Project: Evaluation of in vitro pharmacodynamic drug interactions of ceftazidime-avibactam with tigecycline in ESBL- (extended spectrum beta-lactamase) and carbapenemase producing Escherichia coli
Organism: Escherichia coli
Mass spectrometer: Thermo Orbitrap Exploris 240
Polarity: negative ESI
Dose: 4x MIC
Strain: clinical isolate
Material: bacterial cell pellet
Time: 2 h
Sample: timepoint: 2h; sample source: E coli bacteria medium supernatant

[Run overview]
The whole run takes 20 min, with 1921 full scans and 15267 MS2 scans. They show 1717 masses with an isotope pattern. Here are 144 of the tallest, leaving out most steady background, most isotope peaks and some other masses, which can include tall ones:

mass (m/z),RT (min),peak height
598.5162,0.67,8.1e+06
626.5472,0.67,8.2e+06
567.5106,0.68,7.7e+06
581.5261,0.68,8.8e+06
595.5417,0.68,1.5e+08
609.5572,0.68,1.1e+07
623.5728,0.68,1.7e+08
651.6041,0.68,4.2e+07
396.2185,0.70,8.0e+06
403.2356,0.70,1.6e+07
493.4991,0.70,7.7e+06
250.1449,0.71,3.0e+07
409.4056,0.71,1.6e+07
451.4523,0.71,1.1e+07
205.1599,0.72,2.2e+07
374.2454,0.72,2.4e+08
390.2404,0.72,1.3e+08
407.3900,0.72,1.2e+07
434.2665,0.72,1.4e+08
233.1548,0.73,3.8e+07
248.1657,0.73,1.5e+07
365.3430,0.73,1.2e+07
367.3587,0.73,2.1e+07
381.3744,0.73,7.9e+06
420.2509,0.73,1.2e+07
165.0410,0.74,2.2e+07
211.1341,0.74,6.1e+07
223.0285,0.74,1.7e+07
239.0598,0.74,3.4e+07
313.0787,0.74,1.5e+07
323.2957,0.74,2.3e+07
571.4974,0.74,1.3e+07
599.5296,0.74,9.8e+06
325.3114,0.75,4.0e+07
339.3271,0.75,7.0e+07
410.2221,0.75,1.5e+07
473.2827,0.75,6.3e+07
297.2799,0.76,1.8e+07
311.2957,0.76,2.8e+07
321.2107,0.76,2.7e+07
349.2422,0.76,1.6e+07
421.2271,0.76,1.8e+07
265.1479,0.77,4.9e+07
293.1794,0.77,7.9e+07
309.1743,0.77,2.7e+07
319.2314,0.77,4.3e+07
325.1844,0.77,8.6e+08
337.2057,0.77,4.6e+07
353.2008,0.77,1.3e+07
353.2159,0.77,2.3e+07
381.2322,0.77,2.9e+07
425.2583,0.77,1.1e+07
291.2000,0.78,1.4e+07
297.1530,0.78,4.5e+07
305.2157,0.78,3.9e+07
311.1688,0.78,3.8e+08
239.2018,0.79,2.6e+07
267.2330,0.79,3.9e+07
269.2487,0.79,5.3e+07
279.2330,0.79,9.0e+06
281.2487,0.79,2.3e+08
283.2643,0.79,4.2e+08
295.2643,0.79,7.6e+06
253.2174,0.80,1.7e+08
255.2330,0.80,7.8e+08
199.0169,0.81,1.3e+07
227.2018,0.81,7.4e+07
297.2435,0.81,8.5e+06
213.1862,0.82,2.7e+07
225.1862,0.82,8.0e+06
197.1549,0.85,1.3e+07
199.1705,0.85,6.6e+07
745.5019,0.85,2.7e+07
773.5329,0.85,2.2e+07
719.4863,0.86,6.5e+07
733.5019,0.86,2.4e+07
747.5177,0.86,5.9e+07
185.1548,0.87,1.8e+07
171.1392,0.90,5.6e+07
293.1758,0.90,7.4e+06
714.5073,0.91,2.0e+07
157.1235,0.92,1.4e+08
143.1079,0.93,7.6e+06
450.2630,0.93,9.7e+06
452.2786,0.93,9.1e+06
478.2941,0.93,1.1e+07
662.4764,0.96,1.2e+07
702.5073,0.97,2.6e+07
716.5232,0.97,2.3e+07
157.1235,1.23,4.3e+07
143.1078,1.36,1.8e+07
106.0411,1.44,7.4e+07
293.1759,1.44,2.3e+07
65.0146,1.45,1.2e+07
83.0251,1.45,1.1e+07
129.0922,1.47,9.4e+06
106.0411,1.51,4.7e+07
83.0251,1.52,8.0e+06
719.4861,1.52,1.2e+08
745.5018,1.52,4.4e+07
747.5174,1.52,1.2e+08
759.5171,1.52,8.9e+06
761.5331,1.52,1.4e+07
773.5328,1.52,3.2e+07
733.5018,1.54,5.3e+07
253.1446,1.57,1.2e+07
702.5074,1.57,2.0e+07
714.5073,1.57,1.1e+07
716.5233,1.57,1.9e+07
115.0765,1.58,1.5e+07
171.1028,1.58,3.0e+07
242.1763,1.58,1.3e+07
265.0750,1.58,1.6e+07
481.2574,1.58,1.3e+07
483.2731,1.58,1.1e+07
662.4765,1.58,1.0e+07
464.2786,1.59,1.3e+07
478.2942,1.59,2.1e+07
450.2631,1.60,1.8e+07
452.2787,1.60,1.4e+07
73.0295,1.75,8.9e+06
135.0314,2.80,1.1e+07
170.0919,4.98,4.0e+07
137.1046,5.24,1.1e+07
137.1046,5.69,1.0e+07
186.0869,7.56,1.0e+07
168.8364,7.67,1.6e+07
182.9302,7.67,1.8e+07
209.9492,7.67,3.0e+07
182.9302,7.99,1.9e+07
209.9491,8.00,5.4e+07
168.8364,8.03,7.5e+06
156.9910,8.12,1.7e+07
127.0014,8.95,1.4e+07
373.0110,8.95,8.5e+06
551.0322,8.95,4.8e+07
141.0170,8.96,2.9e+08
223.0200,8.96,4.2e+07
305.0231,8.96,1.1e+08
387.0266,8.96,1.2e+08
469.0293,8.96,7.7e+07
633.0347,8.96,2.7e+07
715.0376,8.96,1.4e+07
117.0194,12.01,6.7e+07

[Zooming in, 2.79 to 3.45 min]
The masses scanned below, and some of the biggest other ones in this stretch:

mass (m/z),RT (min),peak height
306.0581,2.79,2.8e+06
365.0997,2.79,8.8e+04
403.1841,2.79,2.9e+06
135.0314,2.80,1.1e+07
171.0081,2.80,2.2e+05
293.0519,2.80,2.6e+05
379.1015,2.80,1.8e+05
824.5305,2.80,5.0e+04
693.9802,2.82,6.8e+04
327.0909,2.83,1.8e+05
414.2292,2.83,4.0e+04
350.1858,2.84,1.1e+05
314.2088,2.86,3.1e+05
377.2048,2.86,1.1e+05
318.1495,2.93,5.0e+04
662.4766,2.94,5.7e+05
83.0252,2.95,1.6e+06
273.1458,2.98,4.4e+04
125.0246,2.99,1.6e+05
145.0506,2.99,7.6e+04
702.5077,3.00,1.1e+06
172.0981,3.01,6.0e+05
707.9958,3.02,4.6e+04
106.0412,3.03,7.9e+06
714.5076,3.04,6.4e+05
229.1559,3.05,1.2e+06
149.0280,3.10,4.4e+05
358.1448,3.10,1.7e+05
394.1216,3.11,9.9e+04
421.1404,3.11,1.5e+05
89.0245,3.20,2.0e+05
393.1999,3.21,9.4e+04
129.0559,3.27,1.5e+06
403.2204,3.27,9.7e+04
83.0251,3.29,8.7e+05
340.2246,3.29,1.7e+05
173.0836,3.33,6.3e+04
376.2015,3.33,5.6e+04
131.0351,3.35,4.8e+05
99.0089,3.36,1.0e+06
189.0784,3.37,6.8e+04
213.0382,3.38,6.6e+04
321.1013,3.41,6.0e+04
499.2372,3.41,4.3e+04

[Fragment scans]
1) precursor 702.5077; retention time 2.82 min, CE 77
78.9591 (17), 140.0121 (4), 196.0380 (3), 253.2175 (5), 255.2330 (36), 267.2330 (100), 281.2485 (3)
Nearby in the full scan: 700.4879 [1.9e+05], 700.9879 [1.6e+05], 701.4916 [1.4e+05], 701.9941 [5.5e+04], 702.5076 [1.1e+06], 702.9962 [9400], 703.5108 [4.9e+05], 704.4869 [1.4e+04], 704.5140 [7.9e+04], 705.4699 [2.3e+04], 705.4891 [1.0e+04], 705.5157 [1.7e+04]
The fragments point to phosphatidylethanolamine: PE 16:0_17:1, C38H74NO8P, [M-H]-.
Peaks:
  78.9591: O3P-
  140.0121: C2H7NO4P-
  253.2175: C16H29O2-
  255.2330: C16H31O2-
  267.2330: C17H31O2-

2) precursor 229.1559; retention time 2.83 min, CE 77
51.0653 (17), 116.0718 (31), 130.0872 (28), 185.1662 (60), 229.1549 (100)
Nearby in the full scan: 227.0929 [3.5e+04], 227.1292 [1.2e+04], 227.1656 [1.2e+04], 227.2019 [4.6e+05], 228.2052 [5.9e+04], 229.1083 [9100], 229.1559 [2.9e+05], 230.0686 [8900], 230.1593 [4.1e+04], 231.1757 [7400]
Likely formula C11H22N2O3 ([M-H]-, ion C11H21N2O3-).
Peaks:
  116.0718: C5H10NO2-
  130.0872: C6H12NO2- (C5H9NO lost)
  185.1662: C10H21N2O- (CO2 lost)
  229.1549: precursor
Ranked candidates for C11H22N2O3 [M-H]-:
  0.24 Valylleucine, CC(C)CC(NC(=O)C(N)C(C)C)C(=O)O
  0.15 ValylIsoleucine, CCC(C)C(NC(=O)C(N)C(C)C)C(=O)O
  0.03 Leucylvaline, CC(C)CC(N)C(=O)NC(C(=O)O)C(C)C
  0.58 none of these

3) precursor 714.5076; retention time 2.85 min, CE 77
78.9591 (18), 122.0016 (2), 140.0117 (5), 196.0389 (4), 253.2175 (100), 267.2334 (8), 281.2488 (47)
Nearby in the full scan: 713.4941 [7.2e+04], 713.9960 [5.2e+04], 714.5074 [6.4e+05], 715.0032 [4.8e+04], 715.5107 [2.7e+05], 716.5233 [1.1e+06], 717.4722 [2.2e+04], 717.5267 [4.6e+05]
Lipid: PE 16:1_18:1 (C39H74NO8P, [M-H]-).
Peaks:
  78.9591: O3P-
  140.0117: C2H7NO4P-
  196.0389: C5H11NO5P-
  253.2175: C16H29O2-
  267.2334: C17H31O2-
  281.2488: C18H33O2-

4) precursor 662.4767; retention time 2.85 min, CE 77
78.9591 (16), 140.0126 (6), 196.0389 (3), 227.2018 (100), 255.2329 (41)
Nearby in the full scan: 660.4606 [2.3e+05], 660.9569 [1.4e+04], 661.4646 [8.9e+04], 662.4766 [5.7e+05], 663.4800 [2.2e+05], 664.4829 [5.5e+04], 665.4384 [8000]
Level 3: PE 14:0_16:0 | C35H70NO8P | [M-H]-.
Peaks:
  78.9591: O3P-
  140.0126: C2H7NO4P-
  227.2018: C14H27O2-
  255.2329: C16H31O2-

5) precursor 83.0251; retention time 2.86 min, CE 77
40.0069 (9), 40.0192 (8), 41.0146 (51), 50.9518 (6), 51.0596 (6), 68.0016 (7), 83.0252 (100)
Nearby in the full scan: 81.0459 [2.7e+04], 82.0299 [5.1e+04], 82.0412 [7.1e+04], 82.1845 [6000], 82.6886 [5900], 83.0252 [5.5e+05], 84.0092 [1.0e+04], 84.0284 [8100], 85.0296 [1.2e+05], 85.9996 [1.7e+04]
Likely formula C3H4N2O ([M-H]-, ion C3H3N2O-).
Peaks:
  40.0192: C2H2N- (HNCO lost)
  68.0016: C2N2O-•
  83.0252: precursor
Ranked candidates for C3H4N2O [M-H]-:
  0.43 N-cyanoacetamide, CC(=O)NC#N
  0.57 none of these

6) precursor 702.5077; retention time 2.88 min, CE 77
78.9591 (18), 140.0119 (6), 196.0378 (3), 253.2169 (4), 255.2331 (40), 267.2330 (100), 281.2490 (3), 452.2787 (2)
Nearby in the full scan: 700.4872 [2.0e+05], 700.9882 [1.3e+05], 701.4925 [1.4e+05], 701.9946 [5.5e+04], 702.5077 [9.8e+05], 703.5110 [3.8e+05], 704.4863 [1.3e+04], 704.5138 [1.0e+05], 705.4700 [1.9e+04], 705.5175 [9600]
[M-H]- of PE 16:0_17:1, C38H74NO8P (rule-based lipid annotation).
Peaks:
  78.9591: O3P-
  140.0119: C2H7NO4P-
  253.2169: C16H29O2-
  255.2331: C16H31O2-
  267.2330: C17H31O2-

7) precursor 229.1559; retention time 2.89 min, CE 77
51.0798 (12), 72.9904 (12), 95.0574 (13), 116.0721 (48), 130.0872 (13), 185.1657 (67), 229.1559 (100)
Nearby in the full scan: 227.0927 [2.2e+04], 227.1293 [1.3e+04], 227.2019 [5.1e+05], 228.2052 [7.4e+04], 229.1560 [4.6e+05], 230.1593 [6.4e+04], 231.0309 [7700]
Likely formula C11H22N2O3 ([M-H]-, ion C11H21N2O3-).
Peaks:
  116.0721: C5H10NO2-
  130.0872: C6H12NO2- (C5H9NO lost)
  185.1657: C10H21N2O- (CO2 lost)
  229.1559: precursor
Ranked candidates for C11H22N2O3 [M-H]-:
  0.24 Valylleucine, CC(C)CC(NC(=O)C(N)C(C)C)C(=O)O
  0.15 ValylIsoleucine, CCC(C)C(NC(=O)C(N)C(C)C)C(=O)O
  0.03 Leucylvaline, CC(C)CC(N)C(=O)NC(C(=O)O)C(C)C
  0.58 none of these

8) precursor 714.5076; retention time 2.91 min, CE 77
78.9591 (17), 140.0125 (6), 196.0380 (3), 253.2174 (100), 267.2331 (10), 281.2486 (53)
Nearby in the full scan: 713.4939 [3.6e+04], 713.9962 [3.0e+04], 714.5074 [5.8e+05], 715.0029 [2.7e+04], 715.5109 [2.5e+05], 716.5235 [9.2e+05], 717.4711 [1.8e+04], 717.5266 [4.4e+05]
Lipid: PE 16:1_18:1 (C39H74NO8P, [M-H]-). Chain lengths come from the fragments; sn-positions and double-bond positions are open.
Peaks:
  78.9591: O3P-
  140.0125: C2H7NO4P-
  253.2174: C16H29O2-
  267.2331: C17H31O2-
  281.2486: C18H33O2-

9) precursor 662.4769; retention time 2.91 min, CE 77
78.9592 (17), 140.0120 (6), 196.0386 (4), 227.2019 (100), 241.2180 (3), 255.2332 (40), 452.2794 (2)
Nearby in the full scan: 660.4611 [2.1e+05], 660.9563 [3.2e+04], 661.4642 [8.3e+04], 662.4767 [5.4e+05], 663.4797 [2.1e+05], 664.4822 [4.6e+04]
phosphatidylethanolamine; PE 14:0_16:0; C35H70NO8P; [M-H]-.
Peaks:
  78.9592: O3P-
  140.0120: C2H7NO4P-
  227.2019: C14H27O2-
  255.2332: C16H31O2-

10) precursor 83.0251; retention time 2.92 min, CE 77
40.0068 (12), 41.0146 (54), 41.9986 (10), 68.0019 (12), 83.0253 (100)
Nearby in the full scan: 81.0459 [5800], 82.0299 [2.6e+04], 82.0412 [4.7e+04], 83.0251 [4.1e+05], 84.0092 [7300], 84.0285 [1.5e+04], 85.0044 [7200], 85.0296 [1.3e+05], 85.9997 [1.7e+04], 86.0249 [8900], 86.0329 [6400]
Likely formula C3H4N2O ([M-H]-, ion C3H3N2O-).
Peaks:
  41.9986: CNO- (C2H3N lost)
  68.0019: C2N2O-•
  83.0253: precursor
Ranked candidates for C3H4N2O [M-H]-:
  0.43 N-cyanoacetamide, CC(=O)NC#N
  0.57 none of these

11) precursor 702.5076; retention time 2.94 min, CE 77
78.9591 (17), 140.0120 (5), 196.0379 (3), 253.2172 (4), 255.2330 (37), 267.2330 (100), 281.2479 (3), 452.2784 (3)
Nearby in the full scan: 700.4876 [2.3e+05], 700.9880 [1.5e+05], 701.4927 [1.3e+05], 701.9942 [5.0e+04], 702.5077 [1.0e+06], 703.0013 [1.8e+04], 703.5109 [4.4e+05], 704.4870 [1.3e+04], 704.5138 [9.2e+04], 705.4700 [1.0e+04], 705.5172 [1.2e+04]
Fragments are those of a phosphatidylethanolamine. Mass fits PE 16:0_17:1, C38H74NO8P, as [M-H]-.
Peaks:
  78.9591: O3P-
  140.0120: C2H7NO4P-
  253.2172: C16H29O2-
  255.2330: C16H31O2-
  267.2330: C17H31O2-

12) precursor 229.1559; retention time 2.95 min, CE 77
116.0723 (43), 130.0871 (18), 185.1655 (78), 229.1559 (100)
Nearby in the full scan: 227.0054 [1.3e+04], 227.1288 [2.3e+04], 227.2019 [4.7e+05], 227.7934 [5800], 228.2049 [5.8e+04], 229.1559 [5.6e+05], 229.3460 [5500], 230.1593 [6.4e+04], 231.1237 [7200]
Likely formula C11H22N2O3 ([M-H]-, ion C11H21N2O3-).
Peaks:
  116.0723: C5H10NO2-
  130.0871: C6H12NO2- (C5H9NO lost)
  185.1655: C10H21N2O- (CO2 lost)
  229.1559: precursor
Ranked candidates for C11H22N2O3 [M-H]-:
  0.24 Valylleucine, CC(C)CC(NC(=O)C(N)C(C)C)C(=O)O
  0.15 ValylIsoleucine, CCC(C)C(NC(=O)C(N)C(C)C)C(=O)O
  0.03 Leucylvaline, CC(C)CC(N)C(=O)NC(C(=O)O)C(C)C
  0.58 none of these

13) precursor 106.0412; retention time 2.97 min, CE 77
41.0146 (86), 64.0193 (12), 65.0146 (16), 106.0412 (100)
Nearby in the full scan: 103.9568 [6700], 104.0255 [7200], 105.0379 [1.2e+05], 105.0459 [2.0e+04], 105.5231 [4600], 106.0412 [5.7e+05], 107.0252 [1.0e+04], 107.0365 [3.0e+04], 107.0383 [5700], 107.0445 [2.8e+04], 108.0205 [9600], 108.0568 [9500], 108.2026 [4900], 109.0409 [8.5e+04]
Likely formula C5H5N3 ([M-H]-, ion C5H4N3-).
Peaks:
  64.0193: C4H2N- (CH2N2 lost)
  65.0146: C3HN2- (C2H3N lost)
  106.0412: precursor
Ranked candidates for C5H5N3 [M-H]-:
  0.11 5-ethynyl-1H-imidazol-2-amine, C#Cc1cnc(N)[nH]1
  0.04 CC(CC#N)=NC#N (in silico)
  0.85 none of these

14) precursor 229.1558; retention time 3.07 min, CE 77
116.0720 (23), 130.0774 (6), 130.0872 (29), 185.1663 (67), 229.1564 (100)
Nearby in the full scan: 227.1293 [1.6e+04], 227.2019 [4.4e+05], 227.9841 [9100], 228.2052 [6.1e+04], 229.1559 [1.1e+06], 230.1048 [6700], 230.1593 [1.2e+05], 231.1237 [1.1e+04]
Likely formula C11H22N2O3 ([M-H]-, ion C11H21N2O3-). Class: Carboxylic acids and derivatives.
Peaks:
  116.0720: C5H10NO2-
  130.0872: C6H12NO2- (C5H9NO lost)
  185.1663: C10H21N2O- (CO2 lost)
  229.1564: precursor
Ranked candidates for C11H22N2O3 [M-H]-:
  0.24 Valylleucine, CC(C)CC(NC(=O)C(N)C(C)C)C(=O)O
  0.15 ValylIsoleucine, CCC(C)C(NC(=O)C(N)C(C)C)C(=O)O
  0.03 Leucylvaline, CC(C)CC(N)C(=O)NC(C(=O)O)C(C)C
  0.58 none of these

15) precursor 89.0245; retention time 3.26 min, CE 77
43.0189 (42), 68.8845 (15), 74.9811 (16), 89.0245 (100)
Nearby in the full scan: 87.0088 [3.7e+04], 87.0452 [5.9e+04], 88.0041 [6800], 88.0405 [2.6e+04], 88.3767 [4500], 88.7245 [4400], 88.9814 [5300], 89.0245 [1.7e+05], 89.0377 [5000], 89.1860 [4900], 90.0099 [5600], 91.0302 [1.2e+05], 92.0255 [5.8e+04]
The ion is C3H5O3-.
Peaks:
  43.0189: C2H3O- (CH2O2 lost)
  89.0245: precursor

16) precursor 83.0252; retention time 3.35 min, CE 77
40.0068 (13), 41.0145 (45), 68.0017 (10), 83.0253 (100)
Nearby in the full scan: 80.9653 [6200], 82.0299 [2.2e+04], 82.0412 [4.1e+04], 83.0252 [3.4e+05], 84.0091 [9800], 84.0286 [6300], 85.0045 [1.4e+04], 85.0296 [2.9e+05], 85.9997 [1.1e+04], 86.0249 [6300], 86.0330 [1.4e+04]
Likely formula C3H4N2O ([M-H]-, ion C3H3N2O-).
Peaks:
  68.0017: C2N2O-•
  83.0253: precursor
Ranked candidates for C3H4N2O [M-H]-:
  0.43 N-cyanoacetamide, CC(=O)NC#N
  0.57 none of these

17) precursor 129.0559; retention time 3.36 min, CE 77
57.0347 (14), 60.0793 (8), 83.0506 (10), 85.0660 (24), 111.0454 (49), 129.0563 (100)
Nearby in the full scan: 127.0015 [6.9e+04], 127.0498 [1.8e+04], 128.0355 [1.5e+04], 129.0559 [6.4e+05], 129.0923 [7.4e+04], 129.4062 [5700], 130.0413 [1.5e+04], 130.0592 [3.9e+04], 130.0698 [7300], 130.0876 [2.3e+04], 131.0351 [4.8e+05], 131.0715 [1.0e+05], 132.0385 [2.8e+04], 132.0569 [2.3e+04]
The ion is C6H9O3-.
Peaks:
  57.0347: C3H5O- (C3H4O2 lost)
  83.0506: C5H7O- (CH2O2 lost)
  85.0660: C5H9O- (CO2 lost)
  111.0454: C6H7O2- (H2O lost)
  129.0563: precursor

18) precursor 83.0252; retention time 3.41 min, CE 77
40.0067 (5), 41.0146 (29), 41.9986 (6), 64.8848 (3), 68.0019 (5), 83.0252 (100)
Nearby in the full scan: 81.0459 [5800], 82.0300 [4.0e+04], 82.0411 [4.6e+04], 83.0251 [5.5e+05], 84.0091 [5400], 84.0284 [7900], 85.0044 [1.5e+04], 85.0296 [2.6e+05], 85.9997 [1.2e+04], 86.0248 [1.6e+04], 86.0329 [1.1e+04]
Likely formula C3H4N2O ([M-H]-, ion C3H3N2O-).
Peaks:
  41.9986: CNO- (C2H3N lost)
  68.0019: C2N2O-•
  83.0252: precursor
Ranked candidates for C3H4N2O [M-H]-:
  0.43 N-cyanoacetamide, CC(=O)NC#N
  0.57 none of these

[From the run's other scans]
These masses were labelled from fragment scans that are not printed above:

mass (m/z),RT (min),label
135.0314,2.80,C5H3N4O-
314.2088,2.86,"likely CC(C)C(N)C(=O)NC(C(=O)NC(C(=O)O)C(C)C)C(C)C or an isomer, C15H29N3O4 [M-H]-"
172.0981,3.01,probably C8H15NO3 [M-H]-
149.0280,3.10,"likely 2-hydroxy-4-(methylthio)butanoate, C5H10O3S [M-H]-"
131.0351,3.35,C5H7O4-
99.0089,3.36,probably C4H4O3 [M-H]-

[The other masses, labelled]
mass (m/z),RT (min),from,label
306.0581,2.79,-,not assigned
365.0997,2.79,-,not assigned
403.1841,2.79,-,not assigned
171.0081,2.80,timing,probably [M+Cl]- of the molecule that gives 135.0314 (C5H4N4O)
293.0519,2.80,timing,probably [2M+Na-2H]- of the molecule that gives 135.0314 (C5H4N4O)
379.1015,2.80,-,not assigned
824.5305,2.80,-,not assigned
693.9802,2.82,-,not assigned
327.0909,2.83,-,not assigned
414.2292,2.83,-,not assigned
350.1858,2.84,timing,probably [M+Cl]- of the molecule that gives 314.2088 (likely CC(C)C(N)C(=O)NC(C(=O)NC(C(=O)O)C(C)C)C(C)C or an isomer)
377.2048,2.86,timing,probably [M+NO3]- of the molecule that gives 314.2088 (likely CC(C)C(N)C(=O)NC(C(=O)NC(C(=O)O)C(C)C)C(C)C or an isomer)
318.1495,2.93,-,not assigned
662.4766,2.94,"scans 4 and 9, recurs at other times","PE 14:0_16:0, C35H70NO8P [M-H]- (perhaps background, or a peak's tail)"
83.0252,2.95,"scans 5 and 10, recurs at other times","probably C3H4N2O [M-H]- (perhaps background, or a peak's tail)"
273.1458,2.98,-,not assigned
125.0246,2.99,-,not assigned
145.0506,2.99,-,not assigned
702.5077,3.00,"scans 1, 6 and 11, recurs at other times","PE 16:0_17:1, C38H74NO8P [M-H]- (perhaps background, or a peak's tail)"
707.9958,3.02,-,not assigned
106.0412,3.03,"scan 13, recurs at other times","probably C5H5N3 [M-H]- (perhaps background, or a peak's tail)"
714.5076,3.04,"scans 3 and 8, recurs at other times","PE 16:1_18:1, C39H74NO8P [M-H]- (perhaps background, or a peak's tail)"
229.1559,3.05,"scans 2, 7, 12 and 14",probably C11H22N2O3 [M-H]-
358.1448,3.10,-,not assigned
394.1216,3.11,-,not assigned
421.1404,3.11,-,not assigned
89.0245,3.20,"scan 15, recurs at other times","C3H5O3- (perhaps background, or a peak's tail)"
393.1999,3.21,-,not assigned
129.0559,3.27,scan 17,C6H9O3-
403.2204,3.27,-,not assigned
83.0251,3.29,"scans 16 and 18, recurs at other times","probably C3H4N2O [M-H]- (perhaps background, or a peak's tail)"
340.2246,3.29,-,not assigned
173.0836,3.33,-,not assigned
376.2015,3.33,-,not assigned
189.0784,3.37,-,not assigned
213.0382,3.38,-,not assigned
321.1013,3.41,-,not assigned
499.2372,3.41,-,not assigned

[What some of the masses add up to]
- At 2.80 min, 3 masses probably come from one molecule, C5H4N4O: 135.0314 [M-H]-, 171.0081 [M+Cl]- and 293.0519 [2M+Na-2H]-.
- At 2.86 min, 3 masses probably come from one molecule, likely CC(C)C(N)C(=O)NC(C(=O)NC(C(=O)O)C(C)C)C(C)C or an isomer (C15H29N3O4): 314.2088 [M-H]-, 350.1858 [M+Cl]- and 377.2048 [M+NO3]-.